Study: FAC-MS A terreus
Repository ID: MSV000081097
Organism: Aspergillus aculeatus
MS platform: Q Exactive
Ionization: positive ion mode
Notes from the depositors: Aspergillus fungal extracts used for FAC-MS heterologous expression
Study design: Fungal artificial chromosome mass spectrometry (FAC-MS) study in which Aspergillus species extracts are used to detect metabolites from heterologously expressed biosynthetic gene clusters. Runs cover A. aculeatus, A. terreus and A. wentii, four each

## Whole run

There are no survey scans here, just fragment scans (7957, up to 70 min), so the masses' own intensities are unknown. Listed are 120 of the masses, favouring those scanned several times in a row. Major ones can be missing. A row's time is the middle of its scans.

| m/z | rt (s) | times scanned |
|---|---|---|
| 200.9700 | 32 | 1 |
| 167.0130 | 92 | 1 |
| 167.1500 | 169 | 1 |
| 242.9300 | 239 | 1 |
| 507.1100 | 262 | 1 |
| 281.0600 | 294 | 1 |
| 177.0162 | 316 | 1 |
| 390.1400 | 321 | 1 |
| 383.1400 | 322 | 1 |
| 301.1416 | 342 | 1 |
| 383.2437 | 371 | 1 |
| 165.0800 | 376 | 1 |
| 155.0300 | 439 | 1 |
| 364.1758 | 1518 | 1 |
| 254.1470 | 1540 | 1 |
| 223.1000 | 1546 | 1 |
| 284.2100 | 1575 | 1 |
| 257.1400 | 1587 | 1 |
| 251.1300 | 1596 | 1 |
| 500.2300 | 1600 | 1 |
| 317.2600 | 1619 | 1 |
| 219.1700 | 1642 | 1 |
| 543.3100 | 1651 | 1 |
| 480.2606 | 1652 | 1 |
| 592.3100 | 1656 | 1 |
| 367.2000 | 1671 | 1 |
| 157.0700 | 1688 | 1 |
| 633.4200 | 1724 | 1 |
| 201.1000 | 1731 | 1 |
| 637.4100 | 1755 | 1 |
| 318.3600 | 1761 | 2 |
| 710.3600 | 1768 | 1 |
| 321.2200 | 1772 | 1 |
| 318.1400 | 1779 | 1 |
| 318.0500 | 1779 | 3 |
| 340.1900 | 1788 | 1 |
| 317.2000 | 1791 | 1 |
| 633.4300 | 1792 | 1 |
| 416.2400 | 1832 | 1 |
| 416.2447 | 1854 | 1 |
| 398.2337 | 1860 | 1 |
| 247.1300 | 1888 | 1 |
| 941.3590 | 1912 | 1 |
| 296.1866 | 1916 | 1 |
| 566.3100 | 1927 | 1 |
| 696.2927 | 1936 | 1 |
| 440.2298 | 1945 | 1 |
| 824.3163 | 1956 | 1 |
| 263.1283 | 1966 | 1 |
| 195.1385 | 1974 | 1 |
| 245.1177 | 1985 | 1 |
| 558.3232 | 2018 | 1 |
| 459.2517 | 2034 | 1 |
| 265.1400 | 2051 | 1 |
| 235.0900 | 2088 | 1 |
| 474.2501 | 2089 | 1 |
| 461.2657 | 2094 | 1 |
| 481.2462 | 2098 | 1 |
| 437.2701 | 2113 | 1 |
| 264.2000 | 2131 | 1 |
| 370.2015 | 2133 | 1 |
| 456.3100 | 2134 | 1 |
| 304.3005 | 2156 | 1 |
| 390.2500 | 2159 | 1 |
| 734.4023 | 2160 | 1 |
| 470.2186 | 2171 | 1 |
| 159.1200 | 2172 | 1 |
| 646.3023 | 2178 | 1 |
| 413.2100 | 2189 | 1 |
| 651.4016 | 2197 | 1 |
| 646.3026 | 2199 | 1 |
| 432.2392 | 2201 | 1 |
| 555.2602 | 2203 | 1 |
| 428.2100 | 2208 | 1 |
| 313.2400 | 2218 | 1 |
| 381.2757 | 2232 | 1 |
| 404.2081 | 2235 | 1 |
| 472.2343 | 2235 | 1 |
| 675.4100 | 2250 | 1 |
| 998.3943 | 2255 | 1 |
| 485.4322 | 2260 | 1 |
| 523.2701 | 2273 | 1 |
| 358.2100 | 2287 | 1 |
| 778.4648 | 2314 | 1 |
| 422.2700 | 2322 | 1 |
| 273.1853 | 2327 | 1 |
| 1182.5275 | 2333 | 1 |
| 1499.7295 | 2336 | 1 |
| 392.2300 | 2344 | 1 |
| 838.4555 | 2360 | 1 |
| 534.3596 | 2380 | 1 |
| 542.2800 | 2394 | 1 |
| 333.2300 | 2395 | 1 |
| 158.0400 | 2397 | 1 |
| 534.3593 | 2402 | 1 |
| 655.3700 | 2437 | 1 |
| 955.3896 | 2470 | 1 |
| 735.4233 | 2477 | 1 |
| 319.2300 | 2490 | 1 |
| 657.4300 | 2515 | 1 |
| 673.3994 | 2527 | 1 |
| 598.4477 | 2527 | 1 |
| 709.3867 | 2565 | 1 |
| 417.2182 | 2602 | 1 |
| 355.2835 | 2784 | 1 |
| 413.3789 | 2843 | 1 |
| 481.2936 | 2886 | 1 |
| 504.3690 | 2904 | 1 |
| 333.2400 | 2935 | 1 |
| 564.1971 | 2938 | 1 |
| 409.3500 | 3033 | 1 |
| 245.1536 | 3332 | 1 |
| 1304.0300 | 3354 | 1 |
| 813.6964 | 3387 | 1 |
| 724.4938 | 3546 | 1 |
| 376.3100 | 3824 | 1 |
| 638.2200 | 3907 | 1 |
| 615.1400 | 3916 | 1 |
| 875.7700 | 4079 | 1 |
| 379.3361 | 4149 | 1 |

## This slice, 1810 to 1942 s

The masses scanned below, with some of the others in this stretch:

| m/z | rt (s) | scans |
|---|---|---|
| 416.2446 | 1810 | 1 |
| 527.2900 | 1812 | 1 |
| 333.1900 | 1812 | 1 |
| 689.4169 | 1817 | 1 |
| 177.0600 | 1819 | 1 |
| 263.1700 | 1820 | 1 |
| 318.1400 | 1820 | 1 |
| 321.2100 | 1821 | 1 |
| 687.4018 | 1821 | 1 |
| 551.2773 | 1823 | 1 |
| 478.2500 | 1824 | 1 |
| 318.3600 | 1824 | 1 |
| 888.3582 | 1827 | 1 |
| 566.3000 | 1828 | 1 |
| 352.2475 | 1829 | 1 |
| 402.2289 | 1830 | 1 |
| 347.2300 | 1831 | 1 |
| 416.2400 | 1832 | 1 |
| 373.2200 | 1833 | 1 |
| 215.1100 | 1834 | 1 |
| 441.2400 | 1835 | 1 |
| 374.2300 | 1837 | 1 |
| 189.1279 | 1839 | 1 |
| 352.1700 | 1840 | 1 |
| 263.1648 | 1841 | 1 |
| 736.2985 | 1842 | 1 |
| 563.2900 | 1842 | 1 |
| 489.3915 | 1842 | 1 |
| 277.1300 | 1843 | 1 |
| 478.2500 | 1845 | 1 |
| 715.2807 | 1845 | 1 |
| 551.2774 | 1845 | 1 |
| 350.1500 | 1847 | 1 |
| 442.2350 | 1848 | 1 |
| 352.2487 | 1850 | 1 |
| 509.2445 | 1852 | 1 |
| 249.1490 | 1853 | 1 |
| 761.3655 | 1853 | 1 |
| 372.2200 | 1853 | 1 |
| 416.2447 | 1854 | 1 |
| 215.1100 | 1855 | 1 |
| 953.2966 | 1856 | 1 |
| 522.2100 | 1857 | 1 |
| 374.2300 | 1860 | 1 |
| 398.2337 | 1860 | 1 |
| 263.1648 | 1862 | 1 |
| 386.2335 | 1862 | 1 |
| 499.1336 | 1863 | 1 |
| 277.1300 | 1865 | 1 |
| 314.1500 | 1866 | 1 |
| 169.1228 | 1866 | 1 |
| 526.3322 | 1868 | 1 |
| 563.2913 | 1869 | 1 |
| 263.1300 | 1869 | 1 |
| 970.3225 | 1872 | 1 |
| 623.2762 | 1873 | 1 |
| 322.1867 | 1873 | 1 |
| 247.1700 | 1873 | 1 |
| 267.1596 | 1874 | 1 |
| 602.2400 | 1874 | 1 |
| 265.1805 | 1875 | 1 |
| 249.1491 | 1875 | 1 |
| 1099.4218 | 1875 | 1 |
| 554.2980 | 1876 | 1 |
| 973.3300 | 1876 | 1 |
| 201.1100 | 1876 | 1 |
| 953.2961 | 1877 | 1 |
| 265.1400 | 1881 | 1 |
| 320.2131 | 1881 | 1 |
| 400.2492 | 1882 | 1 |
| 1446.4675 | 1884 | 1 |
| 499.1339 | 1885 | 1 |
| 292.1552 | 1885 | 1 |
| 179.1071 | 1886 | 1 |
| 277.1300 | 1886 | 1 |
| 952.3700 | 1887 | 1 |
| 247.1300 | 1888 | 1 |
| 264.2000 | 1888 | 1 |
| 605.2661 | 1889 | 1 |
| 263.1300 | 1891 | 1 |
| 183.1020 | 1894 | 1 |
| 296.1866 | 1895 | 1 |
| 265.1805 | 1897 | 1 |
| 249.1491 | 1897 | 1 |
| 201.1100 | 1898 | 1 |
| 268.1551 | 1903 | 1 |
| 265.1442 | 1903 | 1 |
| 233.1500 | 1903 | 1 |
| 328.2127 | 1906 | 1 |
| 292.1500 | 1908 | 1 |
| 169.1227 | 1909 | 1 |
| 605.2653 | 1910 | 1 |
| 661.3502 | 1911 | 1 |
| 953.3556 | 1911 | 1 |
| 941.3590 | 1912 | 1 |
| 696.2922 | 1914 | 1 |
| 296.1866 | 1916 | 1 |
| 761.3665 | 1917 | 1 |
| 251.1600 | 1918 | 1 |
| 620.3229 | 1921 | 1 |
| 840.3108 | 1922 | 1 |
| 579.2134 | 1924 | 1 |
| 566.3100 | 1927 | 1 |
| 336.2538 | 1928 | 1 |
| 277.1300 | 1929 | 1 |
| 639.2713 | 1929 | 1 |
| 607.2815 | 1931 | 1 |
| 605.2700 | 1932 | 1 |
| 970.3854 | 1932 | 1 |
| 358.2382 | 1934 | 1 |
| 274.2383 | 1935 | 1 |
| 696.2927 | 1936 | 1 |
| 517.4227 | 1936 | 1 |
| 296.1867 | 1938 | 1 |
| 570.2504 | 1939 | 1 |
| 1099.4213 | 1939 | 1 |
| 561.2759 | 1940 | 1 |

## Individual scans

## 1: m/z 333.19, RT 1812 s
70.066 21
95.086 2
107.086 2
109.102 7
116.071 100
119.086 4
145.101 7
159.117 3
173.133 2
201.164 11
By mass alone: 145.101 C11H13+, 116.071 C5H10NO2+, 109.102 C8H13+, 70.066 C4H8N+. Commonly read as 70.066 (proline immonium), though other structures fit.

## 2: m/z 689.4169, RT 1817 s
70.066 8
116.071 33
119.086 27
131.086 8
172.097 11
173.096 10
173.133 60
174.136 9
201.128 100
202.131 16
By mass alone: 131.086 C10H11+, 119.086 C9H11+, 116.071 C5H10NO2+, 70.066 C4H8N+.

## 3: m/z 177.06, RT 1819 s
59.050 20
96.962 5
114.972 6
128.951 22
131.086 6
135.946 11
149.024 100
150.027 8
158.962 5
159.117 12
By mass alone: 131.086 C10H11+, 59.050 C3H7O+.

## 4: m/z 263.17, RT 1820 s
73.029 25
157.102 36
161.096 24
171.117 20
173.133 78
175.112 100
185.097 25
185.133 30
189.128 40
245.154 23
By mass alone: 73.029 C3H5O2+.

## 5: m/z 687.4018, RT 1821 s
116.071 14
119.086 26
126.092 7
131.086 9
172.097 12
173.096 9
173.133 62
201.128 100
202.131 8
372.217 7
By mass alone: 131.086 C10H11+, 126.092 C7H12NO+, 119.086 C9H11+, 116.071 C5H10NO2+.

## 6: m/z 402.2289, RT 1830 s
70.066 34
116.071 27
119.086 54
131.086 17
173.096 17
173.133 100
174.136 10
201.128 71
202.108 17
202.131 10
By mass alone: 131.086 C10H11+, 119.086 C9H11+, 116.071 C5H10NO2+, 70.066 C4H8N+. Commonly read as 70.066 (proline immonium), though other structures fit.

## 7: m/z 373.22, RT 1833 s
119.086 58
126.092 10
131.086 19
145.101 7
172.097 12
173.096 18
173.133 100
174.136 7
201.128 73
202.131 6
By mass alone: 145.101 C11H13+, 131.086 C10H11+, 126.092 C7H12NO+, 119.086 C9H11+.

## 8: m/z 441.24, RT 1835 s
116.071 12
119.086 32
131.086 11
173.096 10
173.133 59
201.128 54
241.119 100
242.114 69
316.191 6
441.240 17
By mass alone: 131.086 C10H11+, 119.086 C9H11+, 116.071 C5H10NO2+.

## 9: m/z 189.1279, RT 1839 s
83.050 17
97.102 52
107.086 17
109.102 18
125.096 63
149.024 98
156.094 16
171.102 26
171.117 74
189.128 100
By mass alone: 171.117 C13H15+, 109.102 C8H13+, 107.086 C8H11+, 97.102 C7H13+, 83.050 C5H7O+.

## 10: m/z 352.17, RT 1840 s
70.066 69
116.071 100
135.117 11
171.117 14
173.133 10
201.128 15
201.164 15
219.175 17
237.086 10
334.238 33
By mass alone: 171.117 C13H15+, 116.071 C5H10NO2+, 70.066 C4H8N+. Commonly read as 70.066 (proline immonium), though other structures fit.

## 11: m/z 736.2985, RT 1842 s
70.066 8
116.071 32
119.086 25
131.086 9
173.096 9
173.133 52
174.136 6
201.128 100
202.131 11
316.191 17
By mass alone: 131.086 C10H11+, 119.086 C9H11+, 116.071 C5H10NO2+, 70.066 C4H8N+.

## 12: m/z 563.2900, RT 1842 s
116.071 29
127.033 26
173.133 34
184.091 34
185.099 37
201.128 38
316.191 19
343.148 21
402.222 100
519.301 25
By mass alone: 116.071 C5H10NO2+.

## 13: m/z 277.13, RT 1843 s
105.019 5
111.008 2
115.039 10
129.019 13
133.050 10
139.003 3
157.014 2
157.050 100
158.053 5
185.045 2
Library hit: Triethyl citrate; C12H20O7; [M+H]+; CCOC(=O)CC(O)(CC(=O)OCC)C(=O)OCC.
Peak formulas, by exact mass:
- 157.050: C7H9O4+ loss of C5H12O3
- 133.050: C5H9O4+ loss of C7H12O3
- 129.019: C5H5O4+ loss of C7H16O3
- 115.039: C5H7O3+ loss of C7H14O4
- 111.008: C5H3O3+
- 105.019: C3H5O4+ loss of C9H16O3

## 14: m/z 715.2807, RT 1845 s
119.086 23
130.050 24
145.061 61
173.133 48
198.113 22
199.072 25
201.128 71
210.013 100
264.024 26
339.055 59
By mass alone: 145.061 C5H9N2O3+, 130.050 C5H8NO3+, 119.086 C9H11+.

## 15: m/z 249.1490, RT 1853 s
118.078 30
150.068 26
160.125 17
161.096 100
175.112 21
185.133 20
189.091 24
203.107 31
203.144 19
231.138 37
Level 3: C15H20O3 | [M+H]+ | parthenolide or isomer | C=C1C(=O)OC2C1CCC(C)=CCCC1(C)OC21 The isomer Damsin (C=C1C(=O)OC2C1CCC(C)C1CCC(=O)C12C) fits about as well.
Peak formulas, by exact mass:
- 231.138: C15H19O2+ loss of H2O
- 203.144: C14H19O+ loss of CH2O2
- 203.107: C13H15O2+ loss of C2H6O
- 189.091: C12H13O2+ loss of C3H8O
- 185.133: C14H17+ loss of CH2O2 + H2O
- 175.112: C12H15O+ loss of C3H6O2
- 161.096: C11H13O+ loss of C4H8O2

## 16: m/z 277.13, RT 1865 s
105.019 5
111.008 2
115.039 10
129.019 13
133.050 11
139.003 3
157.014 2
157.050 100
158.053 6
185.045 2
Putatively Triethyl citrate (C12H20O7, [M+H]+): CCOC(=O)CC(O)(CC(=O)OCC)C(=O)OCC.
Peak formulas, by exact mass:
- 157.050: C7H9O4+ loss of C5H12O3
- 133.050: C5H9O4+ loss of C7H12O3
- 129.019: C5H5O4+ loss of C7H16O3
- 115.039: C5H7O3+ loss of C7H14O4
- 111.008: C5H3O3+
- 105.019: C3H5O4+ loss of C9H16O3

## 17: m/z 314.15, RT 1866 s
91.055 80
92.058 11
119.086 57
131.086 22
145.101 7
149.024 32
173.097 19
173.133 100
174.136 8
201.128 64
By mass alone: 145.101 C11H13+, 131.086 C10H11+, 119.086 C9H11+, 91.055 C7H7+. Commonly read as 91.055 (benzyl or tropylium), though other structures fit.

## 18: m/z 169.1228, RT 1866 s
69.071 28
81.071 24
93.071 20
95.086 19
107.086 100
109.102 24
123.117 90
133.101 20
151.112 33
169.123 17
C10H16O2, [M+H]+: Geranic acid or an isomer (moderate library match). CC(C)=CCCC(C)=CC(=O)O The isomer 6-[(2Z)-pent-2-en-1-yl]oxan-2-one (CCC=CCC1CCCC(=O)O1) fits about as well.
Peak formulas, by exact mass:
- 169.123: precursor
- 151.112: C10H15O+ loss of H2O
- 133.101: C10H13+ loss of 2 H2O
- 123.117: C9H15+ loss of CH2O2
- 109.102: C8H13+ loss of C2H4O2
- 107.086: C8H11+ loss of C2H6O2
- 95.086: C7H11+ loss of C3H6O2
- 93.071: C7H9+ loss of C3H8O2
- 81.071: C6H9+ loss of C4H8O2
- 69.071: C5H9+ loss of C5H8O2

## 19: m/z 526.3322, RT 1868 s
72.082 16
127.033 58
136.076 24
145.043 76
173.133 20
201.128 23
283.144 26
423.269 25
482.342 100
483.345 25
By mass alone: 72.082 C4H10N+.

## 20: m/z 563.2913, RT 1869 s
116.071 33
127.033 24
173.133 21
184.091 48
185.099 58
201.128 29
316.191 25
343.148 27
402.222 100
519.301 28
By mass alone: 116.071 C5H10NO2+.

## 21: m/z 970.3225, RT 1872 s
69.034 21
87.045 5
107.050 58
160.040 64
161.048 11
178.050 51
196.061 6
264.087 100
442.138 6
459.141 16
By mass alone: 107.050 C7H7O+, 87.045 C4H7O2+, 69.034 C4H5O+.

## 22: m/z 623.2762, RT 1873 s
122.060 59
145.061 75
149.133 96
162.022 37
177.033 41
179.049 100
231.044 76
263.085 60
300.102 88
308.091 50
By mass alone: 149.133 C11H17+, 145.061 C5H9N2O3+, 122.060 C7H8NO+.

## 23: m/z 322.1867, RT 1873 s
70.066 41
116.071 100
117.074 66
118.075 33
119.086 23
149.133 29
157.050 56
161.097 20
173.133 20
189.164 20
By mass alone: 119.086 C9H11+, 116.071 C5H10NO2+, 70.066 C4H8N+. Commonly read as 70.066 (proline immonium), though other structures fit.

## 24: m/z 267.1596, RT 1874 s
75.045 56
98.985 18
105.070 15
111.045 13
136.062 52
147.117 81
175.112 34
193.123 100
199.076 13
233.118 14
By mass alone: 147.117 C11H15+, 111.045 C6H7O2+, 105.070 C8H9+, 75.045 C3H7O2+.

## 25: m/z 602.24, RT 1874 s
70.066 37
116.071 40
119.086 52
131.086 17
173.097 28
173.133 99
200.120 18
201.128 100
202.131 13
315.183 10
By mass alone: 131.086 C10H11+, 119.086 C9H11+, 116.071 C5H10NO2+, 70.066 C4H8N+. Commonly read as 70.066 (proline immonium), though other structures fit.

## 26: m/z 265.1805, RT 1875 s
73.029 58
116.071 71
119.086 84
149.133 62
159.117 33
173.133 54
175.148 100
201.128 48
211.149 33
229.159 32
By mass alone: 159.117 C12H15+, 149.133 C11H17+, 119.086 C9H11+, 73.029 C3H5O2+.

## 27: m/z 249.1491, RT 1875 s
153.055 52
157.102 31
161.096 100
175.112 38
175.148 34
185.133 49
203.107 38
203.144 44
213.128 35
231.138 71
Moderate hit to parthenolide, C=C1C(=O)OC2C1CCC(C)=CCCC1(C)OC21; C15H20O3 as [M+H]+. The formula is firmer than the structure. The isomer Damsin (C=C1C(=O)OC2C1CCC(C)C1CCC(=O)C12C) fits about as well.
Peak formulas, by exact mass:
- 231.138: C15H19O2+ loss of H2O
- 213.128: C15H17O+ loss of 2 H2O
- 203.144: C14H19O+ loss of CH2O2
- 203.107: C13H15O2+ loss of C2H6O
- 185.133: C14H17+ loss of CH2O2 + H2O
- 175.148: C13H19+ loss of C2H2O3
- 175.112: C12H15O+ loss of C3H6O2
- 161.096: C11H13O+ loss of C4H8O2
- 157.102: C12H13+ loss of C3H8O3

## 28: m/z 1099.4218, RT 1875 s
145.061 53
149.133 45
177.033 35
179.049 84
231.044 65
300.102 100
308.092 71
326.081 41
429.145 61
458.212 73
By mass alone: 149.133 C11H17+, 145.061 C5H9N2O3+.

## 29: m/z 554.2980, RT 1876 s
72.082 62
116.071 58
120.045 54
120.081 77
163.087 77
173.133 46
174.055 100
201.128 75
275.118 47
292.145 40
By mass alone: 120.081 C8H10N+, 116.071 C5H10NO2+, 72.082 C4H10N+. Commonly read as 120.081 (phenylalanine immonium), though other structures fit.

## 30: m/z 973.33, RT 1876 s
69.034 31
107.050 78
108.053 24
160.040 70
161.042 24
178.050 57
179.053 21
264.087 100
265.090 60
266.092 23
By mass alone: 107.050 C7H7O+, 69.034 C4H5O+.

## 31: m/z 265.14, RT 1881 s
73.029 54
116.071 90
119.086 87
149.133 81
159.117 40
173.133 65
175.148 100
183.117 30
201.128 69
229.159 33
By mass alone: 149.133 C11H17+, 116.071 C5H10NO2+, 73.029 C3H5O2+.

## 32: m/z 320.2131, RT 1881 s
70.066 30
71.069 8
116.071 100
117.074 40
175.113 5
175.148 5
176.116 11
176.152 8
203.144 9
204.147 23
By mass alone: 116.071 C5H10NO2+, 70.066 C4H8N+. Commonly read as 70.066 (proline immonium), though other structures fit.

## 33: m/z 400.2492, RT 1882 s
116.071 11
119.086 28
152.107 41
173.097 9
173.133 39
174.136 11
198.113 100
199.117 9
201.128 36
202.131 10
By mass alone: 119.086 C9H11+, 116.071 C5H10NO2+.

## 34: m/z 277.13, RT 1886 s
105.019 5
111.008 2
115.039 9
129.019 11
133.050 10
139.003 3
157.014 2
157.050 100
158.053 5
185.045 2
C12H20O7, seen as [M+H]+. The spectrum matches Triethyl citrate, CCOC(=O)CC(O)(CC(=O)OCC)C(=O)OCC (MSI level 2).
Peak formulas, by exact mass:
- 157.050: C7H9O4+ loss of C5H12O3
- 133.050: C5H9O4+ loss of C7H12O3
- 129.019: C5H5O4+ loss of C7H16O3
- 115.039: C5H7O3+ loss of C7H14O4
- 111.008: C5H3O3+
- 105.019: C3H5O4+ loss of C9H16O3

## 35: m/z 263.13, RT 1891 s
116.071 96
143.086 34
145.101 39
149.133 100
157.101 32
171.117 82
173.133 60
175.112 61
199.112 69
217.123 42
By mass alone: 171.117 C13H15+, 157.101 C12H13+, 149.133 C11H17+, 145.101 C11H13+, 143.086 C11H11+.

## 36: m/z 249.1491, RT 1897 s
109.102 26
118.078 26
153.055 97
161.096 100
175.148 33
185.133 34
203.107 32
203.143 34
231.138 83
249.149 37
Formula C15H20O3, ion [M+H]+. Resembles parthenolide (C1CC=C(C)CCC2C(=C)C(=O)OC2C2OC12C) but not peak for peak; possibly an isomer. Ambiguous: Damsin (C=C1C(=O)OC2C1CCC(C)C1CCC(=O)C12C) fits too.
Peak formulas, by exact mass:
- 249.149: precursor
- 231.138: C15H19O2+ loss of H2O
- 203.143: C14H19O+ loss of CH2O2
- 203.107: C13H15O2+ loss of C2H6O
- 185.133: C14H17+ loss of CH2O2 + H2O
- 175.148: C13H19+ loss of C2H2O3
- 161.096: C11H13O+ loss of C4H8O2
- 109.102: C8H13+ loss of C7H8O3

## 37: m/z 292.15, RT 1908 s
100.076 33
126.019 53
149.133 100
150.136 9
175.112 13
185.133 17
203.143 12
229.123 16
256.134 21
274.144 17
By mass alone: 149.133 C11H17+, 100.076 C5H10NO+.

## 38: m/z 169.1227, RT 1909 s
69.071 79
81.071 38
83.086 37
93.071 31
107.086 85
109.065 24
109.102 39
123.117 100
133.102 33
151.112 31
Formula C10H16O2, ion [M+H]+. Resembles 6-[(2Z)-pent-2-en-1-yl]oxan-2-one (CCC=CCC1CCCC(=O)O1) but not peak for peak; possibly an isomer.
Peak formulas, by exact mass:
- 151.112: C10H15O+ loss of H2O
- 133.102: C10H13+ loss of 2 H2O
- 123.117: C9H15+ loss of CH2O2
- 109.102: C8H13+ loss of C2H4O2
- 109.065: C7H9O+ loss of C3H8O
- 107.086: C8H11+ loss of C2H6O2
- 93.071: C7H9+ loss of C3H8O2
- 83.086: C6H11+ loss of C4H6O2
- 81.071: C6H9+ loss of C4H8O2
- 69.071: C5H9+ loss of C5H8O2

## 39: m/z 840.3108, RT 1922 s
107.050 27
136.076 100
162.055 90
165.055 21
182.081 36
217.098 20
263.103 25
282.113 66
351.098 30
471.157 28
By mass alone: 107.050 C7H7O+.

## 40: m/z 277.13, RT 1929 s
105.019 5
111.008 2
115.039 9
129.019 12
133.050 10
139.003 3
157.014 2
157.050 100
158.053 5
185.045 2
Putatively Triethyl citrate (C12H20O7, [M+H]+): CCOC(=O)CC(O)(CC(=O)OCC)C(=O)OCC.
Peak formulas, by exact mass:
- 157.050: C7H9O4+ loss of C5H12O3
- 133.050: C5H9O4+ loss of C7H12O3
- 129.019: C5H5O4+ loss of C7H16O3
- 115.039: C5H7O3+ loss of C7H14O4
- 111.008: C5H3O3+
- 105.019: C3H5O4+ loss of C9H16O3

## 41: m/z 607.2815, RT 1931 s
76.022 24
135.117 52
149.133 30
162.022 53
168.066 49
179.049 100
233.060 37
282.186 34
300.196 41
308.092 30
By mass alone: 149.133 C11H17+.

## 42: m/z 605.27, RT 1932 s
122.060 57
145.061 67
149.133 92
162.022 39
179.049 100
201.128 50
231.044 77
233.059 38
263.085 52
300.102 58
By mass alone: 149.133 C11H17+, 145.061 C5H9N2O3+, 122.060 C7H8NO+.

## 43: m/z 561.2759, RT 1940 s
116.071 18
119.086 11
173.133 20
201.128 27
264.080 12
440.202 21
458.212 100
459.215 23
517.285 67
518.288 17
By mass alone: 119.086 C9H11+, 116.071 C5H10NO2+.

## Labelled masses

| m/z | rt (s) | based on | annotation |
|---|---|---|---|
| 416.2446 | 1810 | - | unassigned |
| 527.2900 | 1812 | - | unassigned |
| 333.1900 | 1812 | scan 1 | unassigned |
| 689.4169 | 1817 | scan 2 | unassigned |
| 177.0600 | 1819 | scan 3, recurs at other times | unassigned (perhaps background, or a peak's tail) |
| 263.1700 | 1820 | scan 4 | unassigned |
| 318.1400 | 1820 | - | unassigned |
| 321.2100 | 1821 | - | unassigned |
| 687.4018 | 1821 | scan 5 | unassigned |
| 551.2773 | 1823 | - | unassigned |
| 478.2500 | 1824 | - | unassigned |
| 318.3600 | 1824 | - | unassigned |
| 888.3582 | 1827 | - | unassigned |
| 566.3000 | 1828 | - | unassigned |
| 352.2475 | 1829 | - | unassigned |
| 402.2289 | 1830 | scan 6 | unassigned |
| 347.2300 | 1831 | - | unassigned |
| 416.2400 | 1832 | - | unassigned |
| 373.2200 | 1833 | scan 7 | unassigned |
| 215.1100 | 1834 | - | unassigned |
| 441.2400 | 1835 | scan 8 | unassigned |
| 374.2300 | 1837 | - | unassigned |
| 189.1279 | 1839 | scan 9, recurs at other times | unassigned (perhaps background, or a peak's tail) |
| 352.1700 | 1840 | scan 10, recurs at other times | unassigned (perhaps background, or a peak's tail) |
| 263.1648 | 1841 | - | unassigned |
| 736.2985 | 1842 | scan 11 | unassigned |
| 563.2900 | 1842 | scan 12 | unassigned |
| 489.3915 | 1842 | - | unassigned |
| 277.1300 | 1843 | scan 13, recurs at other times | putatively Triethyl citrate, C12H20O7 [M+H]+, usually a lab contaminant (perhaps background, or a peak's tail) |
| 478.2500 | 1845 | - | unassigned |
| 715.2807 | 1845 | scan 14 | unassigned |
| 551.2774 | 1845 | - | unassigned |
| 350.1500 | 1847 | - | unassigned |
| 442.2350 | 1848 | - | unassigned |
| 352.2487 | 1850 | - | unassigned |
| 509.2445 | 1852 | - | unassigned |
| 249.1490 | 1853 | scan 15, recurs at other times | tentatively parthenolide or an isomer, C15H20O3 [M+H]+ (perhaps background, or a peak's tail) |
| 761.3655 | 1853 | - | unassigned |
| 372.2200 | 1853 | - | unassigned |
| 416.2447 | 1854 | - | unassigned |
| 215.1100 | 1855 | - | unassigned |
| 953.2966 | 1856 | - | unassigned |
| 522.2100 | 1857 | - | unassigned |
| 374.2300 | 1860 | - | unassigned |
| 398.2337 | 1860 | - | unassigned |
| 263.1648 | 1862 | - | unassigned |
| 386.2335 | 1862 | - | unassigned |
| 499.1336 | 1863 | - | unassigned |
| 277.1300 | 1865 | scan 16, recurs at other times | putatively Triethyl citrate, C12H20O7 [M+H]+, usually a lab contaminant (perhaps background, or a peak's tail) |
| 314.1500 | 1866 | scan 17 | unassigned |
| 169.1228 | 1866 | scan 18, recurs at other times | tentatively Geranic acid or an isomer, C10H16O2 [M+H]+ (perhaps background, or a peak's tail) |
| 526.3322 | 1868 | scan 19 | unassigned |
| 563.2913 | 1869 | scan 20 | unassigned |
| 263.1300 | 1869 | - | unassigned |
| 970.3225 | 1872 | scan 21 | unassigned |
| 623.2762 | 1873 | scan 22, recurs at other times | unassigned (perhaps background, or a peak's tail) |
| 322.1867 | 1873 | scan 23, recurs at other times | unassigned (perhaps background, or a peak's tail) |
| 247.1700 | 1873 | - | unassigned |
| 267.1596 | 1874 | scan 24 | unassigned |
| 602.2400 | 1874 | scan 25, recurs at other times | unassigned (perhaps background, or a peak's tail) |
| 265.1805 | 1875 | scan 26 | unassigned |
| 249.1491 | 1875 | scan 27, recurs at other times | tentatively parthenolide or an isomer, C15H20O3 [M+H]+ (perhaps background, or a peak's tail) |
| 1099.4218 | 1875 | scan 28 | unassigned |
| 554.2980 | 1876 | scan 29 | unassigned |
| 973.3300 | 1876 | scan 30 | unassigned |
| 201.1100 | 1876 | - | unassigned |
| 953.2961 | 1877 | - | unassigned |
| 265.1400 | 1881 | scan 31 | unassigned |
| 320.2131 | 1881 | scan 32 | unassigned |
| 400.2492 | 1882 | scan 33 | unassigned |
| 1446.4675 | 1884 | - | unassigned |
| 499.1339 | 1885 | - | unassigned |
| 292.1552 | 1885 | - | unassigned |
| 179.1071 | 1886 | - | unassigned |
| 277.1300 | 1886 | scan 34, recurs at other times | putatively Triethyl citrate, C12H20O7 [M+H]+, usually a lab contaminant (perhaps background, or a peak's tail) |
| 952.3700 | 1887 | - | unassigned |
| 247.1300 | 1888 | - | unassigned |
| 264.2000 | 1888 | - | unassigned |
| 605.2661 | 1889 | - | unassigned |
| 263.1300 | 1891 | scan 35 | unassigned |
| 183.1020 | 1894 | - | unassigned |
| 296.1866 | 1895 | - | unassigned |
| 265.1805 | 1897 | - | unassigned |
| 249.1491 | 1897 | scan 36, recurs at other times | tentatively parthenolide or an isomer, C15H20O3 [M+H]+ (perhaps background, or a peak's tail) |
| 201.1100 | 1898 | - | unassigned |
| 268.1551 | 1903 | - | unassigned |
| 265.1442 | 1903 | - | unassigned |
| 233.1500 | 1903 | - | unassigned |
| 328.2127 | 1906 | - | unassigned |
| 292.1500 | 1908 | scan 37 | unassigned |
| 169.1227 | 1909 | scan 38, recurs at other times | tentatively 6-[(2Z)-pent-2-en-1-yl]oxan-2-one or an isomer, C10H16O2 [M+H]+ (perhaps background, or a peak's tail) |
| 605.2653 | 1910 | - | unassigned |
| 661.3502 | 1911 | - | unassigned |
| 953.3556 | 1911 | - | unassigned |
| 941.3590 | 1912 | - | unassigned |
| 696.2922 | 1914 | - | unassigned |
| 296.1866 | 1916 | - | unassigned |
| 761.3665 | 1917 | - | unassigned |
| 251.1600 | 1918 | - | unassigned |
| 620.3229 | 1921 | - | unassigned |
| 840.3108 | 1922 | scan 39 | unassigned |
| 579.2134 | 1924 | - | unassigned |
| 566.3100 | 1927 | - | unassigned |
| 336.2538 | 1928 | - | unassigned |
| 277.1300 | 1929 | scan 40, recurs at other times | putatively Triethyl citrate, C12H20O7 [M+H]+, usually a lab contaminant (perhaps background, or a peak's tail) |
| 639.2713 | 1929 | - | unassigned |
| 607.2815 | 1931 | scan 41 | unassigned |
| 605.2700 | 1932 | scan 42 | unassigned |
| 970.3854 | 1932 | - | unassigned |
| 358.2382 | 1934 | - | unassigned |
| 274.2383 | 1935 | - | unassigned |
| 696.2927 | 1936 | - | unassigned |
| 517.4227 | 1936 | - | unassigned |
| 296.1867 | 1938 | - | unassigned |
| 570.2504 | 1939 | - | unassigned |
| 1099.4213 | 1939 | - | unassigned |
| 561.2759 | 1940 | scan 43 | unassigned |